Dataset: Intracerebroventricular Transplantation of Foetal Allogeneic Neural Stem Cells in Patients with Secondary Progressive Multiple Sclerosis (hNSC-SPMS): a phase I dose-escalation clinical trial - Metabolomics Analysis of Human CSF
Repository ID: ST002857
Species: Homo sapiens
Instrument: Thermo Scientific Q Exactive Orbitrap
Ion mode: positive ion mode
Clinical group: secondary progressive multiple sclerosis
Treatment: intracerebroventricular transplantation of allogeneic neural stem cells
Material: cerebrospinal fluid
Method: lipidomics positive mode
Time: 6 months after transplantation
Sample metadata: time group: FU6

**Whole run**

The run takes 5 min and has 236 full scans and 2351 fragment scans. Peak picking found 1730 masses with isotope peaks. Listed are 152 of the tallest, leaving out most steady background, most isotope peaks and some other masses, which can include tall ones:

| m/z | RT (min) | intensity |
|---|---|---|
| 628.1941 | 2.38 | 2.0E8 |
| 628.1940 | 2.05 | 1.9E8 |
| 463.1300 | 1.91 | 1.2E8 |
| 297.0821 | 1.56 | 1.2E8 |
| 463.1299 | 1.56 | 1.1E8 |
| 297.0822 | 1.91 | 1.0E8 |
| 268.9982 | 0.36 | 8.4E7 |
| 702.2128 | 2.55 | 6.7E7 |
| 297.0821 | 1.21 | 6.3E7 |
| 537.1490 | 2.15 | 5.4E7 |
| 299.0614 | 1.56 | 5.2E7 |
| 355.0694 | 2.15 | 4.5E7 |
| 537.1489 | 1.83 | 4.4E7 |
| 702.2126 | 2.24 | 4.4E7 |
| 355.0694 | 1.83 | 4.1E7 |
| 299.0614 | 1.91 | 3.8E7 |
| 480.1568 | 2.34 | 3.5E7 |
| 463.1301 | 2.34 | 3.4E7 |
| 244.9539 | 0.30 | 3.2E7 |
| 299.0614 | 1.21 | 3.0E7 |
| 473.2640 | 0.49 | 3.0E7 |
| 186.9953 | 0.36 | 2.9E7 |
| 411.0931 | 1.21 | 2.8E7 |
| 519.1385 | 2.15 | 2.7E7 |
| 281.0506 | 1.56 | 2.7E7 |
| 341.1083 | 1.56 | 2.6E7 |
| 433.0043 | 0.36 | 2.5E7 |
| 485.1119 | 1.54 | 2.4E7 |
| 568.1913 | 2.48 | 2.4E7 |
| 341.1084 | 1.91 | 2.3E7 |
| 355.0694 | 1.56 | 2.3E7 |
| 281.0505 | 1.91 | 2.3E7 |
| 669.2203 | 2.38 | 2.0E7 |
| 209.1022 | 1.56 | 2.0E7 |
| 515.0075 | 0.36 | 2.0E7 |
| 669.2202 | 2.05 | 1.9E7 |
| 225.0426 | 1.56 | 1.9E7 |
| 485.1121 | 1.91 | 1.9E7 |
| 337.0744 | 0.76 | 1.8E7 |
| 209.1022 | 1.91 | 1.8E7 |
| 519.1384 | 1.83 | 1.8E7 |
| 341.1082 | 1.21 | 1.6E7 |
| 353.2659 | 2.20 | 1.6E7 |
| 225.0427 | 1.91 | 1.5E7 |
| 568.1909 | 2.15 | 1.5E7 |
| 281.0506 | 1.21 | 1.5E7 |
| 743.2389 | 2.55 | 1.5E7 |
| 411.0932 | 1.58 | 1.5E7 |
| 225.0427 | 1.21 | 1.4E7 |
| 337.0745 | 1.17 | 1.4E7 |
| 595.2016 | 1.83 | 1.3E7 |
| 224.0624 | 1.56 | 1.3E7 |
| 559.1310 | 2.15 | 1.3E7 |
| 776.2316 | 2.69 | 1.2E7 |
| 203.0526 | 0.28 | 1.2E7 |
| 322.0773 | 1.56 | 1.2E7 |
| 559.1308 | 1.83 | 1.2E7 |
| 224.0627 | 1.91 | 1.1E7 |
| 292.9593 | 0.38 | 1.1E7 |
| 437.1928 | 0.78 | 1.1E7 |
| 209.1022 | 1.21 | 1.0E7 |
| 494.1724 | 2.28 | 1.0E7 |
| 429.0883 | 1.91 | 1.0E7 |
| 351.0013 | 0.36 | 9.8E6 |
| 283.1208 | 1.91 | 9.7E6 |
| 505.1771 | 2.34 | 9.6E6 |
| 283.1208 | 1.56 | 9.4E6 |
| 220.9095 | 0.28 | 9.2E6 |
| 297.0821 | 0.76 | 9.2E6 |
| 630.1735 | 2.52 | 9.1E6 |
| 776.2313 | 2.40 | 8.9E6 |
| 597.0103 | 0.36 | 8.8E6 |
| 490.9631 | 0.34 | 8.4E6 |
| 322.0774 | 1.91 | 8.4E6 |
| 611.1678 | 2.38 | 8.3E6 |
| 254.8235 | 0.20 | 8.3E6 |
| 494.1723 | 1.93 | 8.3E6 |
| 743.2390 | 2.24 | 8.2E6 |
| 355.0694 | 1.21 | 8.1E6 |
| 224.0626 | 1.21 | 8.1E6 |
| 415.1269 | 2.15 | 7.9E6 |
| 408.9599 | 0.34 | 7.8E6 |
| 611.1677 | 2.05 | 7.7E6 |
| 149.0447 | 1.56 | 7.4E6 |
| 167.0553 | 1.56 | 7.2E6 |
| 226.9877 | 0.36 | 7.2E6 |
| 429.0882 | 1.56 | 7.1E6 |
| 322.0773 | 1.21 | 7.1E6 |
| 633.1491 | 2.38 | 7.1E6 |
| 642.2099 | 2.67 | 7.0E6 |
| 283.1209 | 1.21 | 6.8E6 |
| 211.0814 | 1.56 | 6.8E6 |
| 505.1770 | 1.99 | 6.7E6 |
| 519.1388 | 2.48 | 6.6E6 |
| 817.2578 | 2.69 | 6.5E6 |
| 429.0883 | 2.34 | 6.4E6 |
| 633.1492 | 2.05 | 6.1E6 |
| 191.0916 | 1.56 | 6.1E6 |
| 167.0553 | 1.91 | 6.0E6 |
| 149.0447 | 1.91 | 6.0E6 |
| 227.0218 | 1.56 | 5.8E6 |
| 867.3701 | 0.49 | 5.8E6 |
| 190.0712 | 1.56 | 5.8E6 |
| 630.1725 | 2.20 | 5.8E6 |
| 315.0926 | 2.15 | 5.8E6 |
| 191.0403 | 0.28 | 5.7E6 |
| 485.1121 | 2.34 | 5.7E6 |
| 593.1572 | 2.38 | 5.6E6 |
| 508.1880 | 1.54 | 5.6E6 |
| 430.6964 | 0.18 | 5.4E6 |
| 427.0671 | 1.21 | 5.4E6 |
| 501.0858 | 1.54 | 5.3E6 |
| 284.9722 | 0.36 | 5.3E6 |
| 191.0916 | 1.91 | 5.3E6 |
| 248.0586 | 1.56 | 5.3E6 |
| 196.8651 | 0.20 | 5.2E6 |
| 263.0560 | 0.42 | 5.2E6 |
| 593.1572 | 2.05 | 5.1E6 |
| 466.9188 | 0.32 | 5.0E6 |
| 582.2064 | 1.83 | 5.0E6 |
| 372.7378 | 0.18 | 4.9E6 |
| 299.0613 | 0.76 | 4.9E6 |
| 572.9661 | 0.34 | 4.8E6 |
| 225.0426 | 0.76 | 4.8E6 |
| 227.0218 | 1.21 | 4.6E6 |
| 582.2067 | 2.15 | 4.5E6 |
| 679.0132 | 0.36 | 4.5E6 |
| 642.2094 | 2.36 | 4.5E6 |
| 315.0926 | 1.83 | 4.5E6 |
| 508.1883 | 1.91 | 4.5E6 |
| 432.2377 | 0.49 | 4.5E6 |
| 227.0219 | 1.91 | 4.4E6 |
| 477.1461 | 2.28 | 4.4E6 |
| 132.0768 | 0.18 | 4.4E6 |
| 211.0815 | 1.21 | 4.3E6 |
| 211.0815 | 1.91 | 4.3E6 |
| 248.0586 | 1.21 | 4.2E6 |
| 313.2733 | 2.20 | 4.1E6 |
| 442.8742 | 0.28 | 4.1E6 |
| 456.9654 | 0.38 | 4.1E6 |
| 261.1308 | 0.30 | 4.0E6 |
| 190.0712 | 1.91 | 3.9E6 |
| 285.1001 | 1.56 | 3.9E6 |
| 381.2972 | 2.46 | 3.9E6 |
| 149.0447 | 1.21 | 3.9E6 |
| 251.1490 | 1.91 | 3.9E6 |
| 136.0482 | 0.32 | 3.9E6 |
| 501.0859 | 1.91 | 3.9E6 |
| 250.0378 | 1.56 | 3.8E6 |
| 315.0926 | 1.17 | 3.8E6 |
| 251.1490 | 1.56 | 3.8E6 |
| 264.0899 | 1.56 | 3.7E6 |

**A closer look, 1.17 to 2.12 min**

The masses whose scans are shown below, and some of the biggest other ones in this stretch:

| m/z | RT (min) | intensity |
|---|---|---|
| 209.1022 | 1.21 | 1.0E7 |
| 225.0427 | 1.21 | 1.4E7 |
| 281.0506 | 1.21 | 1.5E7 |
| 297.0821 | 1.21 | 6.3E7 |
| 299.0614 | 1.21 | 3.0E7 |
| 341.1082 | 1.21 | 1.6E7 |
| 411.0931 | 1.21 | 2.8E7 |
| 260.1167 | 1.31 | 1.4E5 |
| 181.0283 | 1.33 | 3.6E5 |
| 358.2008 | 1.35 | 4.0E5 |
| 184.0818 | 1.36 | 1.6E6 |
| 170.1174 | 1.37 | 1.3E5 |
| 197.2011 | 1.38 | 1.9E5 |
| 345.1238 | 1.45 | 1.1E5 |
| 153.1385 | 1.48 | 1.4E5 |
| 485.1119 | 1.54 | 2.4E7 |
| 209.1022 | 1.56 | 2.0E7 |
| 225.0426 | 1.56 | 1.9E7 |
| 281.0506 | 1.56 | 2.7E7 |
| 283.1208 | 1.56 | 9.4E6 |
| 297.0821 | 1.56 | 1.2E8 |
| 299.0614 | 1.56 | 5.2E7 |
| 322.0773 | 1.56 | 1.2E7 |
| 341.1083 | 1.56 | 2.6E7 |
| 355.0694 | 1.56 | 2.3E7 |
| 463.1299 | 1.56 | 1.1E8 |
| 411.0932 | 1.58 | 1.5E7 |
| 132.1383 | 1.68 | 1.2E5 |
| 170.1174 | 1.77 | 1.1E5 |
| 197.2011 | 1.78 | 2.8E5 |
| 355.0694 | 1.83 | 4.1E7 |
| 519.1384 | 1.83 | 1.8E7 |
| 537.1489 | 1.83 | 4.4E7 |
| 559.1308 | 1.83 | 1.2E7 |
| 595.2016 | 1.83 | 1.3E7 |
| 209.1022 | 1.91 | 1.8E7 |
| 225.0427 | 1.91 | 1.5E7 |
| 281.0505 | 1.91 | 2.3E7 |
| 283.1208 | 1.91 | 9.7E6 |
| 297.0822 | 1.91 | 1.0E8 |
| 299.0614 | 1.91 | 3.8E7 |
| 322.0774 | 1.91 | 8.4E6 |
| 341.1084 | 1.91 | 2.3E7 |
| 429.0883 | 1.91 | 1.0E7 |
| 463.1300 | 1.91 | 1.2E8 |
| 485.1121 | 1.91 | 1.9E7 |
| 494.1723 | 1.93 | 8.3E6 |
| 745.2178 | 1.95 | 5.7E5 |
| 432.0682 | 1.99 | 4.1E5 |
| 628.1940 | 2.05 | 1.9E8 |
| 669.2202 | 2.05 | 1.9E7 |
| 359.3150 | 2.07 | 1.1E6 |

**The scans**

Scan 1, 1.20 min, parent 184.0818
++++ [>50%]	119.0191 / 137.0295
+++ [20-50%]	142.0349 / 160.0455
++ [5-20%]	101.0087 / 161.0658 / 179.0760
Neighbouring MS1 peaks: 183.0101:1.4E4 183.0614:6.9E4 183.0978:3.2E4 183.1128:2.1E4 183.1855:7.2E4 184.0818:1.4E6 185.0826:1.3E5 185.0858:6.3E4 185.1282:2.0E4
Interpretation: Likely magnesium adduct ion: MgC7H14NO3+. Confidence 0.67.

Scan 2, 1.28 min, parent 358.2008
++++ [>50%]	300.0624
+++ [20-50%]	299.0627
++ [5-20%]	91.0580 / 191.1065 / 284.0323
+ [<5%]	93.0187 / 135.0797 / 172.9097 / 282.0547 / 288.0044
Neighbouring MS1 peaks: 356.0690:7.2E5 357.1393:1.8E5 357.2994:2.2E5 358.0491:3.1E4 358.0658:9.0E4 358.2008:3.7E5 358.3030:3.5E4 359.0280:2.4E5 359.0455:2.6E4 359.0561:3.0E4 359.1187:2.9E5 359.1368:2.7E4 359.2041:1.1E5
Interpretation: Ion formula probably C21H28NO4+. Much of the strong signal is not assigned to this ion.

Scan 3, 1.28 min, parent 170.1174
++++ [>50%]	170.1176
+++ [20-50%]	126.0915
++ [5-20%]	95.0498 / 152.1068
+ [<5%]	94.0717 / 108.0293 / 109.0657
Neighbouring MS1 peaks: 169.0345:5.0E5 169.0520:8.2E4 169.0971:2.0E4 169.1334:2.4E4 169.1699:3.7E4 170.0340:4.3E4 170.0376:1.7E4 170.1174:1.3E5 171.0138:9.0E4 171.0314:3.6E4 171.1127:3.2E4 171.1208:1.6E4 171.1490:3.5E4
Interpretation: Composition C9H16NO2+; not identified further. Confidence 0.99.
Fragment ions: 95.0498 C6H7O+ loss of C3H9NO; 109.0657 C7H9O+ loss of C2H7NO; 126.0915 C7H12NO+ loss of C2H4O; 152.1068 C9H14NO+ loss of H2O; 170.1176 C9H16NO2+ (precursor)

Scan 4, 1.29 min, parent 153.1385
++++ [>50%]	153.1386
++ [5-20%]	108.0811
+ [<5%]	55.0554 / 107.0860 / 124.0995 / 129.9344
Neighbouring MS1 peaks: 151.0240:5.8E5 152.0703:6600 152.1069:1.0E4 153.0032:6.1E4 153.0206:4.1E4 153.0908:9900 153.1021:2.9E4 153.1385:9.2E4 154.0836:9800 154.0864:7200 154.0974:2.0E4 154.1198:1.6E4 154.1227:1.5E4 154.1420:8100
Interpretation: Composition C9H17N2+; not identified further. Confidence 1.00.
Fragment ions: 107.0860 C8H11+ loss of CH6N2; 108.0811 C7H10N+ loss of C2H7N; 153.1386 C9H17N2+ (precursor)

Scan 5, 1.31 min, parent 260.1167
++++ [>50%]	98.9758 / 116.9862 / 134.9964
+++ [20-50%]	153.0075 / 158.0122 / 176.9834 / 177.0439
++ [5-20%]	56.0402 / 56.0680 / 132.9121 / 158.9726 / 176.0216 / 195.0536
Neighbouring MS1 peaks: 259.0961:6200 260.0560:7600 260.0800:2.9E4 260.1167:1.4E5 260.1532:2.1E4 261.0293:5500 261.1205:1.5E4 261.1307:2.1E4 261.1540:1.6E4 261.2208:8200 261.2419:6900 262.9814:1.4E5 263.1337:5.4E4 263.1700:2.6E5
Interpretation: Likely calcium adduct ion: CaC10H22NO4+. Confidence 0.93.

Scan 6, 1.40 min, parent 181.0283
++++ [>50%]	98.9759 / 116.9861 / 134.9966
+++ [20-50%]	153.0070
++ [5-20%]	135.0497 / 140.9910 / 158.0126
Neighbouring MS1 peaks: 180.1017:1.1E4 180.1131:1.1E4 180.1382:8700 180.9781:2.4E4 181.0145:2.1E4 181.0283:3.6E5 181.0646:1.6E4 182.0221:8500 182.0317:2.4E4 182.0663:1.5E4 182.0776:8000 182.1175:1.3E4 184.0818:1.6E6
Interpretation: Likely calcium adduct ion: CaC6H9N2O2+. Confidence 0.89.

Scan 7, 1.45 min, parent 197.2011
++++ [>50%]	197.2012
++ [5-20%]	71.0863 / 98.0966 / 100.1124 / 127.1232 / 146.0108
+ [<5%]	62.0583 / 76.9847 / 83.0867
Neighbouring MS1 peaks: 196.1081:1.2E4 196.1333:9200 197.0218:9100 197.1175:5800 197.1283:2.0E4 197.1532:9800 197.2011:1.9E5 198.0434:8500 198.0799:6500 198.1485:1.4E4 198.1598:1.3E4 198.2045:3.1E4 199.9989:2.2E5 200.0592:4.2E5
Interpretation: Composition C12H25N2+; not identified further. Confidence 0.99.
Fragment ions: 71.0863 C5H11+ loss of C7H14N2; 83.0867 C6H11+ loss of C6H14N2; 98.0966 C6H12N+ loss of C6H13N; 100.1124 C6H14N+ loss of C6H11N; 127.1232 C7H15N2+ loss of C5H10; 197.2012 C12H25N2+ (precursor)

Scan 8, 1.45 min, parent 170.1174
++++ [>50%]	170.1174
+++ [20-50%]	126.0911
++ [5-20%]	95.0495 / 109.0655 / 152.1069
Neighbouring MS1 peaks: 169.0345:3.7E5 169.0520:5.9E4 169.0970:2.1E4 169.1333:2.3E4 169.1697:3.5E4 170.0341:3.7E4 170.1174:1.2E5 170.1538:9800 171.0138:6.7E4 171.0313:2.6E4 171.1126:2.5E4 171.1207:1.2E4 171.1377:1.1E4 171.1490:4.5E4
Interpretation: Composition C9H16NO2+; not identified further. Confidence 0.99.
Fragment ions: 95.0495 C6H7O+ loss of C3H9NO; 109.0655 C7H9O+ loss of C2H7NO; 126.0911 C7H12NO+ loss of C2H4O; 152.1069 C9H14NO+ loss of H2O; 170.1174 C9H16NO2+ (precursor)

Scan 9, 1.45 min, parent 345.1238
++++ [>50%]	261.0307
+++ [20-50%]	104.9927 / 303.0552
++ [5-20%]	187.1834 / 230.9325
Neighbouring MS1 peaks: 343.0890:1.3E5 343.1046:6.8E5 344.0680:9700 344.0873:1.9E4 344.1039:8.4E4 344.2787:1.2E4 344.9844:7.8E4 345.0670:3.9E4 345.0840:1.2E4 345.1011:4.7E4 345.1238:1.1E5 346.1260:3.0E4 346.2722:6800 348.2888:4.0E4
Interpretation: Ranked ion formulas (unconfirmed): C18H18FN2O4+, score 0.09. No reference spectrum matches. The spectrum may be mixed.

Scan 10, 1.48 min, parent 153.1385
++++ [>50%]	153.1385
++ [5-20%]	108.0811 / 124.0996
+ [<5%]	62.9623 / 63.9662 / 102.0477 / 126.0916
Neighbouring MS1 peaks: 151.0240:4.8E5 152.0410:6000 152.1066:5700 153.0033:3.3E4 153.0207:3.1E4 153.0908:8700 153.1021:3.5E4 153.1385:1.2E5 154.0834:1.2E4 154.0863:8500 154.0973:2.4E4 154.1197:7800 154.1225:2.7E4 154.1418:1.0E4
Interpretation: Composition C9H17N2+; not identified further. Confidence 0.90.
Fragment ions: 108.0811 C7H10N+ loss of C2H7N; 153.1385 C9H17N2+ (precursor)

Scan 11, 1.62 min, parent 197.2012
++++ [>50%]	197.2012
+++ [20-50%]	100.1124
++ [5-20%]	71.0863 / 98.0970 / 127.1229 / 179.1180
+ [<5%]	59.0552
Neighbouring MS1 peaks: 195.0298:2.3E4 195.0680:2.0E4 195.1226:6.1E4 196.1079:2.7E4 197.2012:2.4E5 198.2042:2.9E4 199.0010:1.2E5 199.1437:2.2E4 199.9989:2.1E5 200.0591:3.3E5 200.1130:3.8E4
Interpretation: Composition C12H25N2+; not identified further. Confidence 0.99.
Fragment ions: 71.0863 C5H11+ loss of C7H14N2; 98.0970 C6H12N+ loss of C6H13N; 100.1124 C6H14N+ loss of C6H11N; 127.1229 C7H15N2+ loss of C5H10; 197.2012 C12H25N2+ (precursor)

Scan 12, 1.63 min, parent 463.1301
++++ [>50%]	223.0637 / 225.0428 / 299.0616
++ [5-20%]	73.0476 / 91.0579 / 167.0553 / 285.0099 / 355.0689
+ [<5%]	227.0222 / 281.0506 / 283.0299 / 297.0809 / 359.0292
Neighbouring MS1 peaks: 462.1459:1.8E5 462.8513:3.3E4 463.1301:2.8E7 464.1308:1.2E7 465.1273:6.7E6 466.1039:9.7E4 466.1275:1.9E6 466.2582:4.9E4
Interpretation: Likely siloxane background ion. Confidence 0.92.

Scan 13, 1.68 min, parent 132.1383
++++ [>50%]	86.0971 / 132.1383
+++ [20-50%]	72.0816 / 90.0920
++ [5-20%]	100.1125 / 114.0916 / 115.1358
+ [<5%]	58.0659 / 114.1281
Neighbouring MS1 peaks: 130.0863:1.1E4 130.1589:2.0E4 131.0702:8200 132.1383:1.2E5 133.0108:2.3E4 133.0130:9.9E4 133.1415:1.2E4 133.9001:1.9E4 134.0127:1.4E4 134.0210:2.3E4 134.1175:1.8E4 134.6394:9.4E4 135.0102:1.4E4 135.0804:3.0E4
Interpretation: Composition C7H18NO+; not identified further. Confidence 1.00.
Fragment ions: 58.0659 C3H8N+ loss of C4H10O; 72.0816 C4H10N+ loss of C3H8O; 86.0971 C5H12N+ loss of C2H6O; 90.0920 C4H12NO+ loss of C3H6; 100.1125 C6H14N+ loss of CH4O; 114.1281 C7H16N+ loss of H2O; 132.1383 C7H18NO+ (precursor)

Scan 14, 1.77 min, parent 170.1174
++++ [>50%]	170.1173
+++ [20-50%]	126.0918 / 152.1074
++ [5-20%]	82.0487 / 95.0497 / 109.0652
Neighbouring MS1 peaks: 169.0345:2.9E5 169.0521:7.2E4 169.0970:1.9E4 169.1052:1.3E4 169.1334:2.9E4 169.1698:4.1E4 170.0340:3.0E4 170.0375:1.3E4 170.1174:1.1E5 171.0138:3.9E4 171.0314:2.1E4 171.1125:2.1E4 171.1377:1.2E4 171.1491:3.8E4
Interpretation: Composition C9H16NO2+; not identified further. Confidence 0.99.
Fragment ions: 95.0497 C6H7O+ loss of C3H9NO; 109.0652 C7H9O+ loss of C2H7NO; 126.0918 C7H12NO+ loss of C2H4O; 152.1074 C9H14NO+ loss of H2O; 170.1173 C9H16NO2+ (precursor)

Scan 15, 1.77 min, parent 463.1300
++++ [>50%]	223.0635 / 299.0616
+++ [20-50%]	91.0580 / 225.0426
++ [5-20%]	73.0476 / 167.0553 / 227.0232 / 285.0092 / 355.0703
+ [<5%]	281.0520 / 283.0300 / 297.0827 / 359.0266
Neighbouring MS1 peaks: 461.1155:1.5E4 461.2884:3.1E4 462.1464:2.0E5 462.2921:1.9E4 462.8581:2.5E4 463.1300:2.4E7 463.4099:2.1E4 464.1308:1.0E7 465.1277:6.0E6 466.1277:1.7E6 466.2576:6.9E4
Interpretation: Likely siloxane background ion. Confidence 0.90.

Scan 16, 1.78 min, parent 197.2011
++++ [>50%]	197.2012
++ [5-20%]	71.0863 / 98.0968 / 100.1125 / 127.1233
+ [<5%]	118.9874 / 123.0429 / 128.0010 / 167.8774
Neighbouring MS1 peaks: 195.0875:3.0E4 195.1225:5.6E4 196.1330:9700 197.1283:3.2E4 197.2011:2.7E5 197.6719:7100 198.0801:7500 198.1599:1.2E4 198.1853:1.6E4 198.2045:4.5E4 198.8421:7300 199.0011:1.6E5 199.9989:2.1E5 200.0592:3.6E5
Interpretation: Composition C12H25N2+; not identified further. Confidence 0.99.
Fragment ions: 71.0863 C5H11+ loss of C7H14N2; 98.0968 C6H12N+ loss of C6H13N; 100.1125 C6H14N+ loss of C6H11N; 127.1233 C7H15N2+ loss of C5H10; 197.2012 C12H25N2+ (precursor)

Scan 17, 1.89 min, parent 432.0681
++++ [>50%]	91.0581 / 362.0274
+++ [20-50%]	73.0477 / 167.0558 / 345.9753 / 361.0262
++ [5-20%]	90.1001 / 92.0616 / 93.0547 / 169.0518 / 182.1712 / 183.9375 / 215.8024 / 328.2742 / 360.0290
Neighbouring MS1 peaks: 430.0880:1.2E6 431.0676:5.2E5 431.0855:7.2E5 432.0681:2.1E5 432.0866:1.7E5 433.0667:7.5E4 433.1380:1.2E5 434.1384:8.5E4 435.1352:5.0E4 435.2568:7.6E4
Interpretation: Ranked ion formulas (unconfirmed): C19H18N3O5S2+, score 0.37. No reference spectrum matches.

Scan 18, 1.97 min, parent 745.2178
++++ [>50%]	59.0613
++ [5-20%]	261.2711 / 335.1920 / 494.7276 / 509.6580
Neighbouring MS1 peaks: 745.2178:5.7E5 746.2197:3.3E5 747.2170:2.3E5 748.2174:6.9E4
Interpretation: Ranked ion formulas (unconfirmed): C26H42N4O19P+, score 0.24. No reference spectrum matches.

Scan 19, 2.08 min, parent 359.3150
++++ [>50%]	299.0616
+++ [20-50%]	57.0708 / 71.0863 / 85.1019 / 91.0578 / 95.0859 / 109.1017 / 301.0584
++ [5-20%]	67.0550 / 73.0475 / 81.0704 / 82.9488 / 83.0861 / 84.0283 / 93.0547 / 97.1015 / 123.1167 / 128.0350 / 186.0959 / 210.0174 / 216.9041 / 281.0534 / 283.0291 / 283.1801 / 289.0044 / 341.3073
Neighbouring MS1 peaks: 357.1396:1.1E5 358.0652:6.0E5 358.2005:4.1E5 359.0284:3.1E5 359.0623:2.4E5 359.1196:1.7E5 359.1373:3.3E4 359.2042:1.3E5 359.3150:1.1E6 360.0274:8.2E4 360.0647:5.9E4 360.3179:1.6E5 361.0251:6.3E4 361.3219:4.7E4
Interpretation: Composition C21H43O4+; not identified further. Confidence 0.99. Class: Glycerolipids.
Fragment ions: 57.0708 C4H9+; 67.0550 C5H7+; 71.0863 C5H11+; 81.0704 C6H9+; 83.0861 C6H11+; 85.1019 C6H13+; 93.0547 C3H9O3+; 95.0859 C7H11+; 97.1015 C7H13+; 109.1017 C8H13+; 123.1167 C9H15+; 341.3073 C21H41O3+ loss of H2O

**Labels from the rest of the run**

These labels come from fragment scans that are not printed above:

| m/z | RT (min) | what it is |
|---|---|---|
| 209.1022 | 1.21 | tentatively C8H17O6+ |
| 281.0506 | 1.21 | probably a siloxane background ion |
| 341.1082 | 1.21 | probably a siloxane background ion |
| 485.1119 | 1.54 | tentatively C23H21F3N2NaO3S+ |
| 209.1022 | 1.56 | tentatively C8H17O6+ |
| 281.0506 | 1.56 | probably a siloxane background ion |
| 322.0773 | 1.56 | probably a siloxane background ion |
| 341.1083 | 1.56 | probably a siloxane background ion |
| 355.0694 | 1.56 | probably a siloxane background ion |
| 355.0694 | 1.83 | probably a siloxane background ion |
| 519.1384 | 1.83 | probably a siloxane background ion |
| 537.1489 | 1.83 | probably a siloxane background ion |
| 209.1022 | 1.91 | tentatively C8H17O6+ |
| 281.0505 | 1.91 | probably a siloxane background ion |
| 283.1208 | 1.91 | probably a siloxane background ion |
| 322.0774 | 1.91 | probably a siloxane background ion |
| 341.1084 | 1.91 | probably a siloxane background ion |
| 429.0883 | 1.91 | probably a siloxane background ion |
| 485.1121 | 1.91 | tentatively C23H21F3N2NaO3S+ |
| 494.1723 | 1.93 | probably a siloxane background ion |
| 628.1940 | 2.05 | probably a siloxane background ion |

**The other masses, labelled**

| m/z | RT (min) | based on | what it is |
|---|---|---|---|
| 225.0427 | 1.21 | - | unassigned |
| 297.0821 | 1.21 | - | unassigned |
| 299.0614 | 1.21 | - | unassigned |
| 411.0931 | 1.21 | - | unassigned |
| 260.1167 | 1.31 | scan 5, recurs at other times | probably a calcium adduct ion (perhaps background, or a peak's tail) |
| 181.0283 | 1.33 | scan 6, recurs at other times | probably a calcium adduct ion (perhaps background, or a peak's tail) |
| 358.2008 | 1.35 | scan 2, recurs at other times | tentatively C21H28NO4+ (the spectrum may be mixed) (perhaps background, or a peak's tail) |
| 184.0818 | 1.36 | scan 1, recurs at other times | probably a magnesium adduct ion (perhaps background, or a peak's tail) |
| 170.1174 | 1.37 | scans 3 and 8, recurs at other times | C9H16NO2+ (perhaps background, or a peak's tail) |
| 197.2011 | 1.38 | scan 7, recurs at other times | C12H25N2+ (perhaps background, or a peak's tail) |
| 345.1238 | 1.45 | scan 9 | unassigned |
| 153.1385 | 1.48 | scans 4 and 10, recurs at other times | C9H17N2+ (perhaps background, or a peak's tail) |
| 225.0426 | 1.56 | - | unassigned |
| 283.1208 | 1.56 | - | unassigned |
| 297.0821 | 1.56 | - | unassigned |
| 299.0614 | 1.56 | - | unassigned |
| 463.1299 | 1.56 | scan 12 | probably a siloxane background ion |
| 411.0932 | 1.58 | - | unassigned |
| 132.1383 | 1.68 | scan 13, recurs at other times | C7H18NO+ (perhaps background, or a peak's tail) |
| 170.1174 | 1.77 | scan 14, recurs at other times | C9H16NO2+ (perhaps background, or a peak's tail) |
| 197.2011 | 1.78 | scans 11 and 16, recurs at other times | C12H25N2+ (perhaps background, or a peak's tail) |
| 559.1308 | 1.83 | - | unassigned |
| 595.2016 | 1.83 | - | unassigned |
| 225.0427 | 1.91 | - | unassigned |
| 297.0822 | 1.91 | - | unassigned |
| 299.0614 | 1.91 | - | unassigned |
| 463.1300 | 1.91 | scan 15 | probably a siloxane background ion |
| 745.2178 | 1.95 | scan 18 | unassigned |
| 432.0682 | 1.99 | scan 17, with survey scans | probably an isotope peak of 431.0677 |
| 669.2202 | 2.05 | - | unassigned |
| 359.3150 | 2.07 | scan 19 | C21H43O4+ |